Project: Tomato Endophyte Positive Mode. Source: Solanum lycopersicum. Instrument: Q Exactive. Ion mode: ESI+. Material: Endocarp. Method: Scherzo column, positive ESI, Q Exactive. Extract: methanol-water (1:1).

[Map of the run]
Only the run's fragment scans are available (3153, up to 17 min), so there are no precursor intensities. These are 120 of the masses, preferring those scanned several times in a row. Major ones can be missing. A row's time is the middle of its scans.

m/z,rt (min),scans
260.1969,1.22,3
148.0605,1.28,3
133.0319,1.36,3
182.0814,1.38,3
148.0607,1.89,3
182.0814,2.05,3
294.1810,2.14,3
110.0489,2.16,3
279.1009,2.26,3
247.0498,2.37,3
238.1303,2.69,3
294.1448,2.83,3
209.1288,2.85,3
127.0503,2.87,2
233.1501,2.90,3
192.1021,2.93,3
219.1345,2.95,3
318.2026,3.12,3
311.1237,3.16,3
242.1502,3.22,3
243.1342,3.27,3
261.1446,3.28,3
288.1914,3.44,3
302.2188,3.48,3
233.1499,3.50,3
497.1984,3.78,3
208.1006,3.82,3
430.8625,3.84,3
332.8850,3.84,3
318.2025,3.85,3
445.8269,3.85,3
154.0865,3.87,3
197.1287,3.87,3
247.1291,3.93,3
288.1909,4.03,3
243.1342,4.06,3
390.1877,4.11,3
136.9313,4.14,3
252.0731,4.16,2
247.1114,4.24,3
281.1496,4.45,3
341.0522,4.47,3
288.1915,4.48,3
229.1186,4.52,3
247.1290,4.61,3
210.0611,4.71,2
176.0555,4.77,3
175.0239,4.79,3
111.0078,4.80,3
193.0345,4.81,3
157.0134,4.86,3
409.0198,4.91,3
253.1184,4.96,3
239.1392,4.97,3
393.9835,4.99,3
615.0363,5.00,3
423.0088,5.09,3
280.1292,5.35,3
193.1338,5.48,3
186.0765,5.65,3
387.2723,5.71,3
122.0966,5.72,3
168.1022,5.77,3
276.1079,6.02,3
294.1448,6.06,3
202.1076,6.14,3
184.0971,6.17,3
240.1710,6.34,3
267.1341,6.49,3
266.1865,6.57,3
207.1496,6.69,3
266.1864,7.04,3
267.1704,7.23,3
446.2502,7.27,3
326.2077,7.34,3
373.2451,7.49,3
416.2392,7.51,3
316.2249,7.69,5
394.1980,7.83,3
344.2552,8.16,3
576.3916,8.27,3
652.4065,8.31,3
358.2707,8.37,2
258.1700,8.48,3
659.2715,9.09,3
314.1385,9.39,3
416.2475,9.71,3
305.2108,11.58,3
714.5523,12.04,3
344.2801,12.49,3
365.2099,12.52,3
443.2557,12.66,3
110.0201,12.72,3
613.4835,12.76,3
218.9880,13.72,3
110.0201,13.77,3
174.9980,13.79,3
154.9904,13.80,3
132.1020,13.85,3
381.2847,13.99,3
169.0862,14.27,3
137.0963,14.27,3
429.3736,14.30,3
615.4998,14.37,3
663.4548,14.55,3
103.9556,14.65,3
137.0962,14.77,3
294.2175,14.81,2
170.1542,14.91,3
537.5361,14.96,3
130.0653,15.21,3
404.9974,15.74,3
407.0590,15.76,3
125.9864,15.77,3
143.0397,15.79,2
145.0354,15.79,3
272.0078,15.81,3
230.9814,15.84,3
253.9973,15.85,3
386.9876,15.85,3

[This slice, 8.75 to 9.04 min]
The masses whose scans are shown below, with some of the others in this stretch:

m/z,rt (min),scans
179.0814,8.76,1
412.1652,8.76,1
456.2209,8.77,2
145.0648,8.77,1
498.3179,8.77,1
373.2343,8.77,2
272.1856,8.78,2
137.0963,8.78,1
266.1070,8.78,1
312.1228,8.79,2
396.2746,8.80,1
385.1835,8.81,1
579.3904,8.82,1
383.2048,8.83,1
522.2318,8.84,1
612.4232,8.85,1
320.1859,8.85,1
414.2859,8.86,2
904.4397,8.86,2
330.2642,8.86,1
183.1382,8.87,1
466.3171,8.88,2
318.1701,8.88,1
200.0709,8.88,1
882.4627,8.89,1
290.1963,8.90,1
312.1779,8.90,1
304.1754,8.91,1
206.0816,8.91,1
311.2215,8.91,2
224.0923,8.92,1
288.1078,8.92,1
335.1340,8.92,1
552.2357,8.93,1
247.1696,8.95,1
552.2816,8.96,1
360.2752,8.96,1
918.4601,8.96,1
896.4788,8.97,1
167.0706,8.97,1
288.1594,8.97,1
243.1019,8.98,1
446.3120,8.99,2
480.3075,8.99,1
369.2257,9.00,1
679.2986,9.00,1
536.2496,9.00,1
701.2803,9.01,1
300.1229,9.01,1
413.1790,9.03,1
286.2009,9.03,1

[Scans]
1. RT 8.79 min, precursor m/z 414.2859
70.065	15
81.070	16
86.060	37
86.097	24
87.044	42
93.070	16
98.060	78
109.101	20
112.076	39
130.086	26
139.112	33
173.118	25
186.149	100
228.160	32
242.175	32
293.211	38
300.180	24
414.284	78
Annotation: Ion formula probably C22H40NO6+.
Peak assignments:
- 414.284 C22H40NO6+ precursor
- 300.180 C15H26NO5+
- 293.211 C18H29O3+
- 242.175 C13H24NO3+
- 228.160 C12H22NO3+
- 186.149 C10H20NO2+
- 173.118 C9H17O3+
- 139.112 C9H15O+
- 130.086 C6H12NO2+
- 112.076 C6H10NO+
- 109.101 C8H13+
- 98.060 C5H8NO+
- 93.070 C7H9+
- 87.044 C4H7O2+
- 86.097 C5H12N+
- 86.060 C4H8NO+
- 81.070 C6H9+
- 70.065 C4H8N+

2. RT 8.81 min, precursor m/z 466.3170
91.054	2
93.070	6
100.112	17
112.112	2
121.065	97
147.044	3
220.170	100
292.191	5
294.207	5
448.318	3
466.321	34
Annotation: The ion is C26H44NO6+. A better scan would help confirm this.
Peak assignments:
- 466.321 C26H44NO6+ precursor
- 294.207 C17H28NO3+
- 292.191 C17H26NO3+
- 220.170 C14H22NO+
- 121.065 C8H9O+
- 100.112 C6H14N+
- 93.070 C7H9+

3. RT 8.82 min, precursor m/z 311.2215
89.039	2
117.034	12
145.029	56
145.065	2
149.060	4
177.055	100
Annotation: The ion is C18H31O4+. A better scan would help confirm this. Much of the strong signal is not assigned to this ion.

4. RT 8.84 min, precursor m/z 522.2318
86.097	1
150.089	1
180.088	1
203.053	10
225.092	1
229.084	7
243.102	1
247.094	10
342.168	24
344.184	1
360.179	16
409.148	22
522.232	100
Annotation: Ion C24H37NNaO10+, likely [M+Na]+ of C24H37NO10; structure open.
Peak assignments:
- 522.232 C24H37NNaO10+ precursor
- 409.148 C18H26NaO9+
- 360.179 C18H27NNaO5+
- 342.168 C18H25NNaO4+
- 247.094 C12H16NaO4+
- 243.102 C15H15O3+
- 229.084 C12H14NaO3+
- 203.053 C6H12NaO6+
- 150.089 C7H13NNaO+

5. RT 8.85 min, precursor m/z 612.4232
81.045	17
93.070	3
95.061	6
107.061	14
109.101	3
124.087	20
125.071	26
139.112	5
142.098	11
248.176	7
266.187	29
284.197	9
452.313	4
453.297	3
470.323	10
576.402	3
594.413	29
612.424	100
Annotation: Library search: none. Formula candidates: C32H58N3O8+, score 0.88. The first would be C32H57N3O8 as [M+H]+. Under C32H58N3O8+: fragment formulas: 594.413 C32H56N3O7+, 576.402 C32H54N3O6+, 470.323 C24H44N3O6+, 453.297 C24H41N2O6+, 452.313 C24H42N3O5+, 284.197 C14H26N3O3+, 266.187 C14H24N3O2+, 248.176 C14H22N3O+, 142.098 C6H12N3O+, 139.112 C9H15O+, 125.071 C6H9N2O+, 124.087 C6H10N3+, 109.101 C8H13+, 107.061 C6H7N2+, 95.061 C5H7N2+, 93.070 C7H9+, 81.045 C4H5N2+. Mass differences fit H2O to 594.413, 2 H2O to 576.402.

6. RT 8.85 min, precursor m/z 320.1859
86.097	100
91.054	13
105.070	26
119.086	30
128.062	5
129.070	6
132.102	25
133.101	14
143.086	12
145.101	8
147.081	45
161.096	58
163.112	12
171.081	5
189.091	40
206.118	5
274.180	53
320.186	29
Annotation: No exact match. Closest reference: JA-L-Ile, CCC=CCC1C(=O)CCC1CC(=O)NC(C(=O)O)C(C)CC ([M+H]+ 324.2169), shifted by -4.0313 (-H4). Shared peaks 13, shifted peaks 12. That gives C18H25NO4 ([M+H]+). The formula is firmer than the structure.
Peak assignments:
- 320.186 C18H26NO4+ precursor
- 274.180 C17H24NO2+ loss of CH2O2
- 206.118 C12H16NO2+
- 189.091 C12H13O2+
- 171.081 C12H11O+
- 161.096 C11H13O+
- 147.081 C10H11O+
- 143.086 C11H11+
- 133.101 C10H13+
- 132.102 C6H14NO2+
- 129.070 C10H9+
- 119.086 C9H11+
- 105.070 C8H9+
- 91.054 C7H7+
- 86.097 C5H12N+

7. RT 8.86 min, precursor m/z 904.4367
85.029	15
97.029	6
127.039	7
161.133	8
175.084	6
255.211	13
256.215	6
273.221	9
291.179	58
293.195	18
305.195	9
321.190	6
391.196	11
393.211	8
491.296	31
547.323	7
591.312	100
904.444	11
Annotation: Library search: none. Formula: undetermined. By mass alone: 161.133 C12H17+, 127.039 C6H7O3+, 97.029 C5H5O2+, 85.029 C4H5O2+.

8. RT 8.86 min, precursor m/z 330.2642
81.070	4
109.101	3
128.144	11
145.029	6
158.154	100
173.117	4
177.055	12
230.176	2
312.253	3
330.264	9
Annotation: The ion is C18H36NO4+.
Peak assignments:
- 330.264 C18H36NO4+ precursor
- 158.154 C9H20NO+
- 128.144 C8H18N+
- 81.070 C6H9+

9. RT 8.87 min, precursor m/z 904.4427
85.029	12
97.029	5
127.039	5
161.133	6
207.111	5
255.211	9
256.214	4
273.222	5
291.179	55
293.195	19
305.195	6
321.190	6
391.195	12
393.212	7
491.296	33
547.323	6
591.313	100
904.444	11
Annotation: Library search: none. Formula: undetermined. By mass alone: 161.133 C12H17+, 85.029 C4H5O2+.

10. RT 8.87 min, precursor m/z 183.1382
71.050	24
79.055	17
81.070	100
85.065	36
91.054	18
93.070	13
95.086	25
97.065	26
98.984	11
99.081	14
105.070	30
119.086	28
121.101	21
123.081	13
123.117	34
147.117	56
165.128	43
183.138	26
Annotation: The ion is C11H19O2+.
Peak assignments:
- 183.138 C11H19O2+ precursor
- 165.128 C11H17O+ loss of H2O
- 147.117 C11H15+ loss of 2 H2O
- 123.117 C9H15+ loss of C2H4O2
- 123.081 C8H11O+ loss of C3H8O
- 121.101 C9H13+ loss of C2H6O2
- 119.086 C9H11+
- 105.070 C8H9+
- 99.081 C6H11O+ loss of C5H8O
- 97.065 C6H9O+ loss of C5H10O
- 95.086 C7H11+ loss of C4H8O2
- 93.070 C7H9+ loss of C4H10O2
- 91.054 C7H7+
- 85.065 C5H9O+ loss of C6H10O
- 81.070 C6H9+
- 79.055 C6H7+
- 71.050 C4H7O+
Ranked candidates:
- 11% 6-(3-hexenyl)tetrahydro-2H-pyran-2-one, CCC=CCCC1CCCC(=O)O1 as [M+H]+
- 8% CC(O)CCCCCC1CCC(=O)O1 as [M+H-H2O]+ (in silico)
- 3% 4-Hydroxy-4-methyl-7-decenoic acid gamma-lactone, CCC=CCCC1(C)CCC(=O)O1 as [M+H]+
- 78% other

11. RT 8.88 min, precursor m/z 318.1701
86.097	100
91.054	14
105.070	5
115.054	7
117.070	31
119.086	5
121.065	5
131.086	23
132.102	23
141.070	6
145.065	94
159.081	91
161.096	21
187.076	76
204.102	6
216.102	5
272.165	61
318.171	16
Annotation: The ion is C18H24NO4+. Likely class: Carboxylic acids and derivatives.
Peak assignments:
- 318.171 C18H24NO4+ precursor
- 272.165 C17H22NO2+ loss of CH2O2
- 216.102 C13H14NO2+
- 204.102 C12H14NO2+
- 187.076 C12H11O2+
- 161.096 C11H13O+
- 159.081 C11H11O+
- 145.065 C10H9O+
- 141.070 C11H9+
- 132.102 C6H14NO2+
- 131.086 C10H11+
- 121.065 C8H9O+
- 119.086 C9H11+
- 117.070 C9H9+
- 115.054 C9H7+
- 105.070 C8H9+
- 91.054 C7H7+
- 86.097 C5H12N+

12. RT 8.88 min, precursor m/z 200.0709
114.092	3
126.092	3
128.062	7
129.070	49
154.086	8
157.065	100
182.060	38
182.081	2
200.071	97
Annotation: The ion is C12H10NO2+.
Peak assignments:
- 200.071 C12H10NO2+ precursor
- 182.060 C12H8NO+ loss of H2O
- 157.065 C11H9O+ loss of HNCO
- 129.070 C10H9+ loss of C2HNO2

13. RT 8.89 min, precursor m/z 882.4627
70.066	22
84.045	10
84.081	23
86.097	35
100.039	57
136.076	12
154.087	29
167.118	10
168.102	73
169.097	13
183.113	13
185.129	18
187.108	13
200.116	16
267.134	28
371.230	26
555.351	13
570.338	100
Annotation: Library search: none. Formula: undetermined. By mass alone: 167.118 C9H15N2O+, 154.087 C8H12NO2+, 136.076 C8H10NO+, 100.039 C4H6NO2+, 86.097 C5H12N+, 84.081 C5H10N+, 84.045 C4H6NO+, 70.066 C4H8N+. Possible markers: 86.097 (leucine or isoleucine immonium), 84.081 (lysine or pipecolate immonium), 70.066 (proline immonium).

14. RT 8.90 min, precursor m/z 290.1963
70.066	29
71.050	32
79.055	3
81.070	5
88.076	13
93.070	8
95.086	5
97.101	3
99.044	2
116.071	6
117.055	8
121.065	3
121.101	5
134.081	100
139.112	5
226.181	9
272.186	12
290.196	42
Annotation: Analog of 3-hydroxynonanoyl proline (CCCCCCC(O)CC(=O)N1CCCC1C(=O)O); mass difference +18.0106, +H2O. 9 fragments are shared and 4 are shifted. Ion formula C14H28NO5+. The link is tentative.
Peak assignments:
- 290.196 C14H28NO5+ precursor
- 272.186 C14H26NO4+ loss of H2O
- 226.181 C13H24NO2+ loss of CH2O2 + H2O
- 139.112 C9H15O+
- 134.081 C5H12NO3+
- 121.101 C9H13+
- 116.071 C5H10NO2+
- 97.101 C7H13+
- 95.086 C7H11+
- 93.070 C7H9+
- 88.076 C4H10NO+
- 81.070 C6H9+
- 79.055 C6H7+
- 70.066 C4H8N+

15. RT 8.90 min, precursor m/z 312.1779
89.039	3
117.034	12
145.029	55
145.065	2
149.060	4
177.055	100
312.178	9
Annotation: The ion is C14H27NNaO5+. This ion alone may not settle the call. Much of the strong signal is not assigned to this ion.

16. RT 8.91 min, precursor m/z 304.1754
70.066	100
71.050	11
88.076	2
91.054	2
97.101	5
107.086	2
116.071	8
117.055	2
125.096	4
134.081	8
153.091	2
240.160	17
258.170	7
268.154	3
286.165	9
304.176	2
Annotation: Ion C14H26NO6+, likely [M+H]+ of C14H25NO6; structure open. Likely class: Fatty Acyls.
Peak assignments:
- 304.176 C14H26NO6+ precursor
- 286.165 C14H24NO5+ loss of H2O
- 258.170 C13H24NO4+ loss of CH2O2
- 240.160 C13H22NO3+ loss of CH2O2 + H2O
- 134.081 C5H12NO3+
- 125.096 C8H13O+
- 116.071 C5H10NO2+
- 97.101 C7H13+
- 71.050 C4H7O+
- 70.066 C4H8N+
Ranked candidates for C14H25NO6 [M+H]+:
- 11% O=C(O)CCCCCCCC(=O)NC(CCCO)C(=O)O (in silico)
- 89% other

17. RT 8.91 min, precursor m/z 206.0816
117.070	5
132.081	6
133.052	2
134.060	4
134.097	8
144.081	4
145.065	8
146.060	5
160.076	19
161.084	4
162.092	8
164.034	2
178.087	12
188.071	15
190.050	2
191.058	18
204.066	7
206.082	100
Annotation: The ion is C11H12NO3+.
Peak assignments:
- 206.082 C11H12NO3+ precursor
- 191.058 C10H9NO3+•
- 190.050 C10H8NO3+ loss of CH4
- 188.071 C11H10NO2+ loss of H2O
- 178.087 C10H12NO2+ loss of CO
- 164.034 C8H6NO3+ loss of C3H6
- 162.092 C10H12NO+ loss of CO2
- 161.084 C10H11NO+•
- 160.076 C10H10NO+ loss of CH2O2
- 146.060 C9H8NO+ loss of C2H4O2
- 145.065 C10H9O+ loss of CH3NO2
- 144.081 C10H10N+ loss of CH2O3
- 134.097 C9H12N+ loss of C2O3
- 134.060 C8H8NO+ loss of C3H4O2
- 133.052 C8H7NO+•
- 132.081 C9H10N+ loss of C2H2O3
- 117.070 C9H9+ loss of C2H3NO3

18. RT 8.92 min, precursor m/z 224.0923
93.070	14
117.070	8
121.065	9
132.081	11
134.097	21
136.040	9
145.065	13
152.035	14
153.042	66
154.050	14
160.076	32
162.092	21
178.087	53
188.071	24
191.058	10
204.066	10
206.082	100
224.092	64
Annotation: The ion is C11H14NO4+.
Peak assignments:
- 224.092 C11H14NO4+ precursor
- 206.082 C11H12NO3+ loss of H2O
- 188.071 C11H10NO2+ loss of 2 H2O
- 178.087 C10H12NO2+ loss of CH2O2
- 162.092 C10H12NO+ loss of CH2O3
- 160.076 C10H10NO+ loss of CH2O2 + H2O
- 154.050 C7H8NO3+ loss of C4H6O
- 153.042 C7H7NO3+•
- 152.035 C7H6NO3+ loss of C4H8O
- 145.065 C10H9O+ loss of CH5NO3
- 136.040 C7H6NO2+ loss of C4H8O2
- 134.097 C9H12N+ loss of C2H2O4
- 132.081 C9H10N+ loss of C2H4O4
- 121.065 C8H9O+
- 117.070 C9H9+
- 93.070 C7H9+

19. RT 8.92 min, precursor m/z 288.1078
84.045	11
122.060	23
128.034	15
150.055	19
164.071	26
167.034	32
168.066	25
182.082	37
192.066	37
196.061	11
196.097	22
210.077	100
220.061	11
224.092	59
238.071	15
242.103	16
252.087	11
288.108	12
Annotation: Ion C12H18NO7+, likely [M+H]+ of C12H17NO7; structure open. Likely class: Carboxylic acids and derivatives.
Peak assignments:
- 288.108 C12H18NO7+ precursor
- 252.087 C12H14NO5+ loss of 2 H2O
- 242.103 C11H16NO5+ loss of CH2O2
- 238.071 C11H12NO5+
- 224.092 C11H14NO4+ loss of CH2O2 + H2O
- 220.061 C11H10NO4+
- 210.077 C10H12NO4+ loss of C2H6O3
- 196.097 C10H14NO3+ loss of C2H4O4
- 196.061 C9H10NO4+ loss of C3H8O3
- 192.066 C10H10NO3+
- 182.082 C9H12NO3+
- 168.066 C8H10NO3+
- 167.034 C8H7O4+
- 164.071 C9H10NO2+
- 150.055 C8H8NO2+
- 128.034 C5H6NO3+
- 122.060 C7H8NO+
- 84.045 C4H6NO+

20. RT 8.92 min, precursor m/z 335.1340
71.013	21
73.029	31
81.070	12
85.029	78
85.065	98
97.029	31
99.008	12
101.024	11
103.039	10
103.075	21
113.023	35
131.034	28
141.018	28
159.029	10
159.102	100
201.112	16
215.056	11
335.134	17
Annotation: The ion is C14H23O9+.
Peak assignments:
- 335.134 C14H23O9+ precursor
- 215.056 C9H11O6+
- 201.112 C10H17O4+
- 159.102 C8H15O3+
- 159.029 C6H7O5+
- 141.018 C6H5O4+
- 131.034 C5H7O4+
- 113.023 C5H5O3+
- 103.075 C5H11O2+
- 103.039 C4H7O3+
- 101.024 C4H5O3+
- 99.008 C4H3O3+
- 97.029 C5H5O2+
- 85.065 C5H9O+
- 85.029 C4H5O2+
- 81.070 C6H9+
- 73.029 C3H5O2+
- 71.013 C3H3O2+

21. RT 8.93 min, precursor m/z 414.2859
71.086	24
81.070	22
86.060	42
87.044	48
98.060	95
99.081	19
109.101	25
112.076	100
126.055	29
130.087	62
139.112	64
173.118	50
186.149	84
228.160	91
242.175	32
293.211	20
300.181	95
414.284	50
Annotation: Ion formula probably C22H40NO6+.
Peak assignments:
- 414.284 C22H40NO6+ precursor
- 300.181 C15H26NO5+
- 293.211 C18H29O3+
- 242.175 C13H24NO3+
- 228.160 C12H22NO3+
- 186.149 C10H20NO2+
- 173.118 C9H17O3+
- 139.112 C9H15O+
- 130.087 C6H12NO2+
- 126.055 C6H8NO2+
- 112.076 C6H10NO+
- 109.101 C8H13+
- 99.081 C6H11O+
- 98.060 C5H8NO+
- 87.044 C4H7O2+
- 86.060 C4H8NO+
- 81.070 C6H9+
- 71.086 C5H11+

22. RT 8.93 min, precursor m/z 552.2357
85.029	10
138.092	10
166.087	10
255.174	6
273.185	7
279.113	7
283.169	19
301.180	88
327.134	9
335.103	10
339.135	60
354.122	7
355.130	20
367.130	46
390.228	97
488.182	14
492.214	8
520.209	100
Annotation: Ion C29H34N3O8+, likely [M+H]+ of C29H33N3O8; structure open. A better scan would help confirm this.
Peak assignments:
- 520.209 C28H30N3O7+ loss of CH4O
- 492.214 C27H30N3O6+ loss of C2H4O2
- 488.182 C27H26N3O6+
- 367.130 C20H19N2O5+
- 355.130 C19H19N2O5+
- 339.135 C19H19N2O4+
- 335.103 C19H15N2O4+
- 327.134 C18H19N2O4+
- 301.180 C19H25O3+
- 283.169 C19H23O2+
- 279.113 C17H15N2O2+
- 273.185 C18H25O2+
- 255.174 C18H23O+
- 166.087 C9H12NO2+
- 138.092 C8H12NO+
- 85.029 C4H5O2+

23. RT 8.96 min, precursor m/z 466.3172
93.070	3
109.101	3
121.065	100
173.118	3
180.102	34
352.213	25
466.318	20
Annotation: Ion formula probably C26H44NO6+.
Peak assignments:
- 466.318 C26H44NO6+ precursor
- 352.213 C19H30NO5+
- 180.102 C10H14NO2+
- 121.065 C8H9O+

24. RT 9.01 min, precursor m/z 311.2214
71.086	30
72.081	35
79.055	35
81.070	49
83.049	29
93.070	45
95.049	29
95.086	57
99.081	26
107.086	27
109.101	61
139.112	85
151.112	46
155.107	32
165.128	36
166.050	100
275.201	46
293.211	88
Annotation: The ion is C18H31O4+.
Peak assignments:
- 293.211 C18H29O3+ loss of H2O
- 275.201 C18H27O2+ loss of 2 H2O
- 165.128 C11H17O+
- 155.107 C9H15O2+
- 151.112 C10H15O+
- 139.112 C9H15O+
- 109.101 C8H13+
- 107.086 C8H11+
- 99.081 C6H11O+
- 95.086 C7H11+
- 95.049 C6H7O+
- 93.070 C7H9+
- 83.049 C5H7O+
- 81.070 C6H9+
- 79.055 C6H7+
- 71.086 C5H11+

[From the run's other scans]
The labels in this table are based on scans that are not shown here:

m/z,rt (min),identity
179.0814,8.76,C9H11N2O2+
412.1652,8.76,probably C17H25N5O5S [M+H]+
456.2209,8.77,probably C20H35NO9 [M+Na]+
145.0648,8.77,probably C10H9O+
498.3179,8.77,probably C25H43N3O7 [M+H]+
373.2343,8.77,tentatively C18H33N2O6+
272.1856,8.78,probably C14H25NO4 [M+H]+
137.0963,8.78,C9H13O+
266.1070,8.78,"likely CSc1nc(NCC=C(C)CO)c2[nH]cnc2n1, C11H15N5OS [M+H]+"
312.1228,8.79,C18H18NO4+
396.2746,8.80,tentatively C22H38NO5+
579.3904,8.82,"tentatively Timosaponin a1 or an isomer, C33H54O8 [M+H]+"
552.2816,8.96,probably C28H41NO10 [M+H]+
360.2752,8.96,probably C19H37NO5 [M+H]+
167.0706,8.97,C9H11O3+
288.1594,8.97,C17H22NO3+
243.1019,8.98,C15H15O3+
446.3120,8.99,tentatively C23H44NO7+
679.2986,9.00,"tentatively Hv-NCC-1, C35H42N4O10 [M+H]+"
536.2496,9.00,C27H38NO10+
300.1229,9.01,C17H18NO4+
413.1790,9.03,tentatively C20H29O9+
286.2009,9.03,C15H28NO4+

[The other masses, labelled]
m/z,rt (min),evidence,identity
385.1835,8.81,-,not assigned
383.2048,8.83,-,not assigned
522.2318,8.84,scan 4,probably C24H37NO10 [M+Na]+
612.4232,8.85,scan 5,not assigned
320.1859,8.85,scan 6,probably C18H25NO4 [M+H]+
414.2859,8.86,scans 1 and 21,tentatively C22H40NO6+
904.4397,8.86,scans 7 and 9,not assigned
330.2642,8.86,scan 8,C18H36NO4+
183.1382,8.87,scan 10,C11H19O2+
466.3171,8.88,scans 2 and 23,probably C26H44NO6+
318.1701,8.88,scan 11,C18H24NO4+
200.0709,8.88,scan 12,C12H10NO2+
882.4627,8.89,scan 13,not assigned
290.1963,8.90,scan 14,C14H28NO5+
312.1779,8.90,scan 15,probably C14H27NNaO5+ (the spectrum may be mixed)
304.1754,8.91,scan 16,probably C14H25NO6 [M+H]+
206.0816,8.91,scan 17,C11H12NO3+
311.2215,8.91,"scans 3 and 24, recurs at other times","probably C18H31O4+ (the spectrum may be mixed) (perhaps background, or a peak's tail)"
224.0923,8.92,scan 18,C11H14NO4+
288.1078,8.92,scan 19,probably C12H17NO7 [M+H]+
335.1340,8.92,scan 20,C14H23O9+
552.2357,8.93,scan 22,probably C29H33N3O8 [M+H]+
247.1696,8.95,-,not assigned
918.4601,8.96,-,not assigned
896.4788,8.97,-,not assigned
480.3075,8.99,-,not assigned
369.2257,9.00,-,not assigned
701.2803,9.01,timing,probably [M+Na]+ of the molecule that gives 679.2986 (tentatively Hv-NCC-1)

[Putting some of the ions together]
- At 9.00 min, 2 masses probably come from one molecule, tentatively Hv-NCC-1 (C35H42N4O10): 679.2986 [M+H]+ and 701.2803 [M+Na]+.